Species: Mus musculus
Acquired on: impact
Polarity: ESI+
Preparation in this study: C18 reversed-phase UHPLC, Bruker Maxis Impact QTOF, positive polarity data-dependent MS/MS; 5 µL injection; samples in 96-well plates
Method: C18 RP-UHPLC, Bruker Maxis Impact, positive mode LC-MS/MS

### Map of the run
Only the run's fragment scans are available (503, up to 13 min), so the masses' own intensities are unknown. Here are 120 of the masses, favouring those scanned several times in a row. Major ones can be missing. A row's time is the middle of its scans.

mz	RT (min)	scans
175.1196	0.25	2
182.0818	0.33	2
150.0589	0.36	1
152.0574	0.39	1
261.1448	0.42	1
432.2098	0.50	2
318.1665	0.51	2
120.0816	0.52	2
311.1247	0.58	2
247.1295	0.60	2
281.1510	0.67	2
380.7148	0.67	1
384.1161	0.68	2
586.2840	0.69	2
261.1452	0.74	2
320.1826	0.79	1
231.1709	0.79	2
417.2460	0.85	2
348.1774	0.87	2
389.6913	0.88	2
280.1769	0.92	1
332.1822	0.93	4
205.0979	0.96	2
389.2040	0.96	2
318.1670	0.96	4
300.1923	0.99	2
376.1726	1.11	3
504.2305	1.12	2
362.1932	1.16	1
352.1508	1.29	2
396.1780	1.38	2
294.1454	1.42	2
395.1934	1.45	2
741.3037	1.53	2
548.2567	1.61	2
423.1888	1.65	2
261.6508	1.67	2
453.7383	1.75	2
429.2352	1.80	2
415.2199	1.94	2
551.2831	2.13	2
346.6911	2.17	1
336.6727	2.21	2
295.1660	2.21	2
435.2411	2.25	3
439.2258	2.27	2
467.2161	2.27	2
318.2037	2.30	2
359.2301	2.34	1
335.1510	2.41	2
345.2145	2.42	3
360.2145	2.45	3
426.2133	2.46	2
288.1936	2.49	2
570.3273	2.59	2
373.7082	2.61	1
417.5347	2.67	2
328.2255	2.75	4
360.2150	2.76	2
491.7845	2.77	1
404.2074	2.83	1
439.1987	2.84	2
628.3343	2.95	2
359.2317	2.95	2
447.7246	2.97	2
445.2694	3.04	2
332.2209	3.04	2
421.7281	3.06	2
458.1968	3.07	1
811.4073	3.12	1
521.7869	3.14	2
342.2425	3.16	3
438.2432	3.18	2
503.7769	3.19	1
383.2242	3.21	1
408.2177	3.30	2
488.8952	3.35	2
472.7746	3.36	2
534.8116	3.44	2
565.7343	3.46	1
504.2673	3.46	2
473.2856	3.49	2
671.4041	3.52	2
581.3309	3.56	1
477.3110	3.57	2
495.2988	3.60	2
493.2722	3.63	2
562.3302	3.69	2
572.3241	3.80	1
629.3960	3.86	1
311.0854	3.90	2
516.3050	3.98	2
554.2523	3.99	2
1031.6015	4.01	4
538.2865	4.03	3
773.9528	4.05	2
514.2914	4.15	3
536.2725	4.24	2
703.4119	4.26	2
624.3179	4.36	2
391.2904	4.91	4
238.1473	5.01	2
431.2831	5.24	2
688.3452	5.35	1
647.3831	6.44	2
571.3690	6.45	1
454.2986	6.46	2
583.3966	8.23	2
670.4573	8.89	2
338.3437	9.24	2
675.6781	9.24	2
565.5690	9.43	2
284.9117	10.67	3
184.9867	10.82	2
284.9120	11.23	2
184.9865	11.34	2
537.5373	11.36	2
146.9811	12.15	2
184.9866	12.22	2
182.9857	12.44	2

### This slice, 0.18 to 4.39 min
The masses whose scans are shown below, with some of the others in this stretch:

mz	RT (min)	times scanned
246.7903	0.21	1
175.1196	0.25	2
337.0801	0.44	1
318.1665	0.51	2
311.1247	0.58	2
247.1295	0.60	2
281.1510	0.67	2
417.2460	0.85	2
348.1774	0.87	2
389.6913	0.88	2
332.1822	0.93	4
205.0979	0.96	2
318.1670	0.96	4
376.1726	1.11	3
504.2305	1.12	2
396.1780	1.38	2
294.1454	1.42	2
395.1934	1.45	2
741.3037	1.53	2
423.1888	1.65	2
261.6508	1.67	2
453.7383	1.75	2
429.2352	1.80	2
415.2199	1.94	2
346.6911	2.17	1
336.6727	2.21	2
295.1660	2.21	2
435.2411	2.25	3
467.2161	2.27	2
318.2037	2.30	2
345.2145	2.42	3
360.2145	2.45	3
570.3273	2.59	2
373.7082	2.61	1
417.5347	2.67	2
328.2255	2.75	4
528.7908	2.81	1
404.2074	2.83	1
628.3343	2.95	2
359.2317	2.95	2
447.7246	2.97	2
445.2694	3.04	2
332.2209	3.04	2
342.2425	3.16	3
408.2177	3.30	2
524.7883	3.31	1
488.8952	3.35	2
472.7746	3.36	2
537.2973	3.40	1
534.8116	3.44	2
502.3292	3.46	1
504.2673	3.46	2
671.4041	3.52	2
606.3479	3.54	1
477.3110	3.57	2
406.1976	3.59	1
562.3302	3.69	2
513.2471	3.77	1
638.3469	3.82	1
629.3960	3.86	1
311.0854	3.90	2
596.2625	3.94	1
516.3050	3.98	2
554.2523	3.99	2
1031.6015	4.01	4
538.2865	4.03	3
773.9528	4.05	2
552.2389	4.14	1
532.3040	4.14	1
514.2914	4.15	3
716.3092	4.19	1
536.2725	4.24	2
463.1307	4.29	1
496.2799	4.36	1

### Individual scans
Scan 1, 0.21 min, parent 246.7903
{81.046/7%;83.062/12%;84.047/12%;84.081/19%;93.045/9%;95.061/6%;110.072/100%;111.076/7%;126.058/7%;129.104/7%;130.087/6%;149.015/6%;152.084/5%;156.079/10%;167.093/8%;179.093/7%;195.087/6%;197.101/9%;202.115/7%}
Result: Unknown.

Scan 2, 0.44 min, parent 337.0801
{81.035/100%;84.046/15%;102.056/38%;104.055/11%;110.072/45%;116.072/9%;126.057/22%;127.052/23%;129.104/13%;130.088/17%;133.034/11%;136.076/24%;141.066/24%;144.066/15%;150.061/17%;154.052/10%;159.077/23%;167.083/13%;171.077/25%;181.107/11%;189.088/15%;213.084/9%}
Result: Ranked ion formulas (unconfirmed): C11H18N2O8P+ 0.11. Fragments with one fitting formula: 159.077 C6H11N2O3+, 141.066 C6H9N2O2+, 126.057 C6H8NO2+, 102.056 C4H8NO2+, 81.035 C5H5O+.

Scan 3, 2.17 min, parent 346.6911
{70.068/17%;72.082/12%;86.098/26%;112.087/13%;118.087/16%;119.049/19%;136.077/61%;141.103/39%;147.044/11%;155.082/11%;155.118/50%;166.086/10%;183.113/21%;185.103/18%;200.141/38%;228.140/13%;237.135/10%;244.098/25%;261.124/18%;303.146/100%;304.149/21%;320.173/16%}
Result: Fragments with one fitting formula: 141.103 C7H13N2O+, 118.087 C5H12NO2+, 72.082 C4H10N+.

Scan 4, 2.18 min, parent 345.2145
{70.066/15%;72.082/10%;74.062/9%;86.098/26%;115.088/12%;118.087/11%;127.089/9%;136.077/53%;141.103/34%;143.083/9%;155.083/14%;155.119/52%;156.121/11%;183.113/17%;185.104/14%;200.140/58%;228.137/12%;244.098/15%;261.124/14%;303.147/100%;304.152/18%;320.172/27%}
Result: Likely formula C15H28N4O5 ([M+H]+, ion C15H29N4O5+). This scan alone may not settle the call. Estimated probability 0.92.
Ranked candidates for C15H28N4O5 [M+H]+: 13% Asn-Leu-Val, CC(C)CC(NC(=O)C(N)CC(N)=O)C(=O)NC(C(=O)O)C(C)C; 10% Asn-Ile-Val, CCC(C)C(NC(=O)C(N)CC(N)=O)C(=O)NC(C(=O)O)C(C)C; 77% not listed

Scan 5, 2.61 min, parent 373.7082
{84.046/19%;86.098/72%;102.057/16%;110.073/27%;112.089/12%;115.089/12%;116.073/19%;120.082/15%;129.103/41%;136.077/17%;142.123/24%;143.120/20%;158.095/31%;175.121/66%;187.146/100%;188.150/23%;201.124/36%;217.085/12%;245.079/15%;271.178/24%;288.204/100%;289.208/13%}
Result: Fragments with one fitting formula: 129.103 C6H13N2O+, 86.098 C5H12N+, 84.046 C4H6NO+. Commonly read as 86.098 (leucine or isoleucine immonium), 84.046 (glutamate or glutamine fragment), though other structures fit.

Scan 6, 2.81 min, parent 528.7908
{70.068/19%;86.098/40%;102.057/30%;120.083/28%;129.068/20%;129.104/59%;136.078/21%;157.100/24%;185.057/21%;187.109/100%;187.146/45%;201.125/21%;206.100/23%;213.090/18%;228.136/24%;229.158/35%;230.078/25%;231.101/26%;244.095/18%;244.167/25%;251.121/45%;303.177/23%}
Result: Fragments with one fitting formula: 129.104 C6H13N2O+, 86.098 C5H12N+. Commonly read as 86.098 (leucine or isoleucine immonium), though other structures fit.

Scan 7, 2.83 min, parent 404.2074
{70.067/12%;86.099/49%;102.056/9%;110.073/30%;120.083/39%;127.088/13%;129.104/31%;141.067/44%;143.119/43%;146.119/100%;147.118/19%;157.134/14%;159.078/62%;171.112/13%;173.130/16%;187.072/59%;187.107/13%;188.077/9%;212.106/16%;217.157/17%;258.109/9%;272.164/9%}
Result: Fragments with one fitting formula: 147.118 C11H15+, 146.119 C7H16NO2+, 143.119 C7H15N2O+, 129.104 C6H13N2O+, 127.088 C6H11N2O+.

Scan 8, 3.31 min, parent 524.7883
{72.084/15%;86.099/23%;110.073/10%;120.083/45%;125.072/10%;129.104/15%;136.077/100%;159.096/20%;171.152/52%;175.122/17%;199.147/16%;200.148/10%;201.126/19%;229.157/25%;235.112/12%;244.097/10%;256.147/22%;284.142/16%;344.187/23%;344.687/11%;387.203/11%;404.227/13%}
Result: Fragments with one fitting formula: 129.104 C6H13N2O+, 125.072 C6H9N2O+.

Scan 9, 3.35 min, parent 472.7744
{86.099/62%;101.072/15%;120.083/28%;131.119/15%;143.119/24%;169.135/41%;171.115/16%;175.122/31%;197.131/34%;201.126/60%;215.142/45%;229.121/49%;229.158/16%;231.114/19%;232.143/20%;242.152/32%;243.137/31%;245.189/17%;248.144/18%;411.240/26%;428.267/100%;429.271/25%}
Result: Fragments with one fitting formula: 169.135 C9H17N2O+, 101.072 C4H9N2O+.

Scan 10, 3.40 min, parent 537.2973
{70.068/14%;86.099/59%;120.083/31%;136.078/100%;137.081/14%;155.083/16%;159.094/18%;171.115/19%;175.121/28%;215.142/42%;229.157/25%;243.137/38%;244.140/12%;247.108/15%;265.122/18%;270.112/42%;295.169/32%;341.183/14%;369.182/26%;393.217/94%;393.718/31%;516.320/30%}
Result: Likely formula C26H40N4O8 ([M+H]+, ion C26H41N4O8+). This scan alone may not settle the call. Estimated probability 0.78.

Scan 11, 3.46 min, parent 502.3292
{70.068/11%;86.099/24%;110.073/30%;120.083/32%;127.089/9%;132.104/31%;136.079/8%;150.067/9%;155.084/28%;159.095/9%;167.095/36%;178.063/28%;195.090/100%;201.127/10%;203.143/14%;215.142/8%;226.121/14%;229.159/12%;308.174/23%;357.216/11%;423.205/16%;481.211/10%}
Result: Fragments with one fitting formula: 132.104 C6H14NO2+.

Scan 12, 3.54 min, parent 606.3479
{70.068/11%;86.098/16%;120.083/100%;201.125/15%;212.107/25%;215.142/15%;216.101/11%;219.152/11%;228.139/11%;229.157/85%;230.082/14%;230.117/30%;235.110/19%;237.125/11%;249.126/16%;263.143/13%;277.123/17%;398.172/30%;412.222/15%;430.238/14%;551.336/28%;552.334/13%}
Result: Best ion formula, uncertain: C30H48N5O8+. This spectrum alone may not be enough to confirm it. Estimated probability 0.68.

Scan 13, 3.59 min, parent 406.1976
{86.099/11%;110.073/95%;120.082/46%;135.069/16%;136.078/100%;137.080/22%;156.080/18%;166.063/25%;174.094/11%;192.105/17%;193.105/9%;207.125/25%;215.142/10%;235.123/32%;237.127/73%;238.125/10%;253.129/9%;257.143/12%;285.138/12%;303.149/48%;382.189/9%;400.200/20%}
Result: Unassigned.

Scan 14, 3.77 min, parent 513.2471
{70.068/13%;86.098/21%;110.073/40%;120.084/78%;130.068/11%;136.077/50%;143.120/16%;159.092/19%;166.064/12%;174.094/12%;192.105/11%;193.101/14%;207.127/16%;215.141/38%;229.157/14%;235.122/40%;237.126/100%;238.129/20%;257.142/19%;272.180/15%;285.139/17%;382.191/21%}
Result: Fragments with one fitting formula: 159.092 C10H11N2+, 86.098 C5H12N+. Commonly read as 159.092 (tryptophan immonium), 86.098 (leucine or isoleucine immonium), though other structures fit.

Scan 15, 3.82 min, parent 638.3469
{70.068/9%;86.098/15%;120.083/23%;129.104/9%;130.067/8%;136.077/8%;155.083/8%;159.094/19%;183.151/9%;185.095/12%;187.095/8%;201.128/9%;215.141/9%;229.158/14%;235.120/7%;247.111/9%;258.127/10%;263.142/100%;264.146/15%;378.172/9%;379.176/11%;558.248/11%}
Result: Fragments with one fitting formula: 129.104 C6H13N2O+.

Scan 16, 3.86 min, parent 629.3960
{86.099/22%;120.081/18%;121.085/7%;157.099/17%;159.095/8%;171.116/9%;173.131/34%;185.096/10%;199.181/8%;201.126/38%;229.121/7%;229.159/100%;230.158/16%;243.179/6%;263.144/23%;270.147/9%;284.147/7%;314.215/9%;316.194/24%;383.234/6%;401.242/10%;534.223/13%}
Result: Not annotated.

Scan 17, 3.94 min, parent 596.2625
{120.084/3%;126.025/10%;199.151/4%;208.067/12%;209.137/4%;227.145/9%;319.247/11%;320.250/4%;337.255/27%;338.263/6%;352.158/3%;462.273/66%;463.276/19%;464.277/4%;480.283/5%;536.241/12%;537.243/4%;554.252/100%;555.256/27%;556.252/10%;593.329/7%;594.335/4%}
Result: Fragments: 554.252 C24H44NO9S2+, 536.241 C24H42NO8S2+, 337.255 C24H33O+, 227.145 C16H19O+. Likely formula C26H45NO10S2 ([M+H]+, ion C26H46NO10S2+). Estimated probability 0.89.
Ranked candidates for C26H45NO10S2 [M+H]+: 45% 3-Sulfocholyltaurine, CC(CCC(=O)NCCS(=O)(=O)O)C1CCC2C3C(O)CC4CC(OS(=O)(=O)O)CCC4(C)C3CC(O)C12C; 7% CC(CCC(=O)NCCS(=O)(=O)O)C1CCC2C3C(OS(=O)(=O)O)CC4CC(O)CCC4(C)C3CC(O)C12C; 48% not listed

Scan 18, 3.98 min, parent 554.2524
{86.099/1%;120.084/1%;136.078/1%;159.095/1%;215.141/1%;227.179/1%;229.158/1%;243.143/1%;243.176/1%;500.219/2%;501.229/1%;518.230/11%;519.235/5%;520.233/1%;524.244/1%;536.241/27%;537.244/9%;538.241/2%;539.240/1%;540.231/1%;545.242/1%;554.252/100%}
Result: Ranked ion formulas (unconfirmed): C33H36N3O3S+ 0.13. Precursor loses H2O to 536.241, 2 H2O to 518.230.

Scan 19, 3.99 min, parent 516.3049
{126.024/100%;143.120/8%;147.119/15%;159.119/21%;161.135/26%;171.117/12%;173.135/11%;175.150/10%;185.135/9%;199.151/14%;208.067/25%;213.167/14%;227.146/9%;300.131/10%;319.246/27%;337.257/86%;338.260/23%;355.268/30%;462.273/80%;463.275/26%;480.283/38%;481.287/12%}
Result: Peaks explained: 480.283 C26H42NO5S+, 462.273 C26H40NO4S+, 355.268 C21H39O2S+, 227.146 C16H19O+, 171.117 C13H15+. Tentatively taurohyocholic acid, CC(CCC(=O)NCCS(=O)(=O)O)C1CCC2C3C(O)C(O)C4CC(O)CCC4(C)C3CCC12C (C26H45NO7S, [M+H]+).

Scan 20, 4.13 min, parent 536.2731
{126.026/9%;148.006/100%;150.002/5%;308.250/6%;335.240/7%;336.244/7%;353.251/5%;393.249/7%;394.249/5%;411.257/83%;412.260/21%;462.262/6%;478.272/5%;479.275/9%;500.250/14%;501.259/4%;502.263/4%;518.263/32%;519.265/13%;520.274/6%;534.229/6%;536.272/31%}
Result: Ranked ion formulas (unconfirmed): C28H42NO7S+ 0.11. Precursor loses H2O to 518.263, 2 H2O to 500.250.

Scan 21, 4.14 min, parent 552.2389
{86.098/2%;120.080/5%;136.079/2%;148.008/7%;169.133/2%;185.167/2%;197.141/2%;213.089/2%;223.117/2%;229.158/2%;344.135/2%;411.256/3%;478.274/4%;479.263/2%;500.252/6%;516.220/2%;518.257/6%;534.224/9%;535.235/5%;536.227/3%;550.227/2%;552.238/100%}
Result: Precursor loses 2 H2O to 516.220. Fragments with one fitting formula: 86.098 C5H12N+. Commonly read as 86.098 (leucine or isoleucine immonium), though other structures fit.

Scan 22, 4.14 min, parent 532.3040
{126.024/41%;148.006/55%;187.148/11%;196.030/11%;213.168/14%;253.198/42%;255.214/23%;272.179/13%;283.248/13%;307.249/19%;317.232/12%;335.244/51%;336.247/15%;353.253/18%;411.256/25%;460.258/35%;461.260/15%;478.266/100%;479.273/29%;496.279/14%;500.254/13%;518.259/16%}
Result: Unknown.

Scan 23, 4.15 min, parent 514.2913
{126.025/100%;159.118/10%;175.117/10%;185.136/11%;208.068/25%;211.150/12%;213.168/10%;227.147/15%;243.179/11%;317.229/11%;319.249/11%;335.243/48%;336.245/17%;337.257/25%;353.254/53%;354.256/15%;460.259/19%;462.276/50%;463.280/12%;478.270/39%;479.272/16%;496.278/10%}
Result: Ranked ion formulas (unconfirmed): C29H38F2N3O3+ 0.09. Precursor loses 2 H2O to 478.270, 3 H2O to 460.259. Fragments with one fitting formula: 159.118 C12H15+.

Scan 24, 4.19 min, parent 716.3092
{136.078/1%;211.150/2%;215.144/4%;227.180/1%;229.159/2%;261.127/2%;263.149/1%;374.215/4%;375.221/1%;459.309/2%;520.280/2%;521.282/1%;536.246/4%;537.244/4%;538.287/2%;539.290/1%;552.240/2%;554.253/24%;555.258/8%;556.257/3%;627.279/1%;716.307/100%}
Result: Likely formula C32H55NO12S ([M+K]+, ion C32H55KNO12S+). Another ion of the same compound would help confirm this. Estimated probability 0.74.

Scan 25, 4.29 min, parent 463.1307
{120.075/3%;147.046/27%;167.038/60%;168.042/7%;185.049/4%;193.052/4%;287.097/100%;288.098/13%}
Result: Ranked ion formulas (unconfirmed): C20H23N4O7S+ 0.23. Precursor loses C6H8O6 to 287.097.

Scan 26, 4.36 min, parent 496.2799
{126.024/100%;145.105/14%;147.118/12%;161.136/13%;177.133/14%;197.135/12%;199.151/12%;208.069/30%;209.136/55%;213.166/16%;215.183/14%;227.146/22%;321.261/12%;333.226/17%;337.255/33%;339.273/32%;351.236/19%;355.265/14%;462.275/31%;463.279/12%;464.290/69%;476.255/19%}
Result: Fragments with one fitting formula: 147.118 C11H15+.

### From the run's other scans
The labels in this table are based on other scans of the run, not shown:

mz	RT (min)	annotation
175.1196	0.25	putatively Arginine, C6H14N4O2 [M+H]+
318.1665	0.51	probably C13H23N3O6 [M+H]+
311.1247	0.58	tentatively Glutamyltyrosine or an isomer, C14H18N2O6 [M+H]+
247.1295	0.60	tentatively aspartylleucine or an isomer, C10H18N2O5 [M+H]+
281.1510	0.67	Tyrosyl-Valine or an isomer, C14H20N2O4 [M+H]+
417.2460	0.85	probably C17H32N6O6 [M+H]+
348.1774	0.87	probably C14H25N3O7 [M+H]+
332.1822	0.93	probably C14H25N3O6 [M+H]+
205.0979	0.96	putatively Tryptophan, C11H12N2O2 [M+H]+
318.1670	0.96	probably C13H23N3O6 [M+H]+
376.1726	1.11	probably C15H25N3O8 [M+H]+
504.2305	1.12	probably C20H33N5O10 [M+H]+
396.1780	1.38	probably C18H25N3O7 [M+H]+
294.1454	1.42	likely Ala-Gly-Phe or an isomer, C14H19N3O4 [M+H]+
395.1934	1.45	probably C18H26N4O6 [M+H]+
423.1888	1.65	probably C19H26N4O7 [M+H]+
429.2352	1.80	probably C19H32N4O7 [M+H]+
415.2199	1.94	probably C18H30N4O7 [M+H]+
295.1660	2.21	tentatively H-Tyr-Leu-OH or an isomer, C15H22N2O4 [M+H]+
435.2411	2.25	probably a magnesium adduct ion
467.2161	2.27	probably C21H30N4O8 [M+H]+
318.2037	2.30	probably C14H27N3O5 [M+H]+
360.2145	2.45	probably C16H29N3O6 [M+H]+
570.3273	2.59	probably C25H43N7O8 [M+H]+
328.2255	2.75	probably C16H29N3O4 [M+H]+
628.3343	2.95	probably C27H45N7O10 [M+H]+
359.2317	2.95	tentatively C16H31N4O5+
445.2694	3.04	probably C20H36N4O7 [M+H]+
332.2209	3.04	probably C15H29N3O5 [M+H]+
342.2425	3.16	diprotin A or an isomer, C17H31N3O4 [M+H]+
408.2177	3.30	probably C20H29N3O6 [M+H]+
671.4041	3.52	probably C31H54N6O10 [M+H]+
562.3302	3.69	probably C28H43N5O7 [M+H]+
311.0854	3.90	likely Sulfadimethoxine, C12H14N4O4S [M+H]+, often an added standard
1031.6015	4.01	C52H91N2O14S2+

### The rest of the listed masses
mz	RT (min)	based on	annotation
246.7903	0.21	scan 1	unassigned
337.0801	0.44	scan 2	unassigned
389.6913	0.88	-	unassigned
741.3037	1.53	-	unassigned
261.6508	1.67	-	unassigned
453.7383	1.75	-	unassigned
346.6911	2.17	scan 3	unassigned
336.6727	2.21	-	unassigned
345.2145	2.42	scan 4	probably C15H28N4O5 [M+H]+
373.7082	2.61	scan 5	unassigned
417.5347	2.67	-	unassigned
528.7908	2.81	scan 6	unassigned
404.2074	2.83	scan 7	unassigned
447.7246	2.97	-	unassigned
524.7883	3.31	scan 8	unassigned
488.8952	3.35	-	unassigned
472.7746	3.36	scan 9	unassigned
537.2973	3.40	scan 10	probably C26H40N4O8 [M+H]+
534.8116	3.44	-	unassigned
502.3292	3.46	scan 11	unassigned
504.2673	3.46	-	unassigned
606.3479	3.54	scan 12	tentatively C30H48N5O8+
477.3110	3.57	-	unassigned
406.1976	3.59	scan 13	unassigned
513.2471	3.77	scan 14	unassigned
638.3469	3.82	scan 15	unassigned
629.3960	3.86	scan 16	unassigned
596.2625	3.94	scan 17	probably C26H45NO10S2 [M+H]+
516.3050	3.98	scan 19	tentatively taurohyocholic acid, C26H45NO7S [M+H]+
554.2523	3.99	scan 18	unassigned
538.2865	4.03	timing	probably [M+Na]+ of the molecule that gives 516.3050 (tentatively taurohyocholic acid)
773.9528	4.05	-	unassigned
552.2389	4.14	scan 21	unassigned
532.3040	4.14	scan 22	unassigned
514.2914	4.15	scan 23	unassigned
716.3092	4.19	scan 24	probably C32H55NO12S [M+K]+
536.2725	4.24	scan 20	unassigned
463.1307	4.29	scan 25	unassigned
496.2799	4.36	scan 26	unassigned

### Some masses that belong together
- At 3.98 min, 2 masses probably come from one molecule, tentatively taurohyocholic acid (C26H45NO7S): 516.3050 [M+H]+ and 538.2865 [M+Na]+.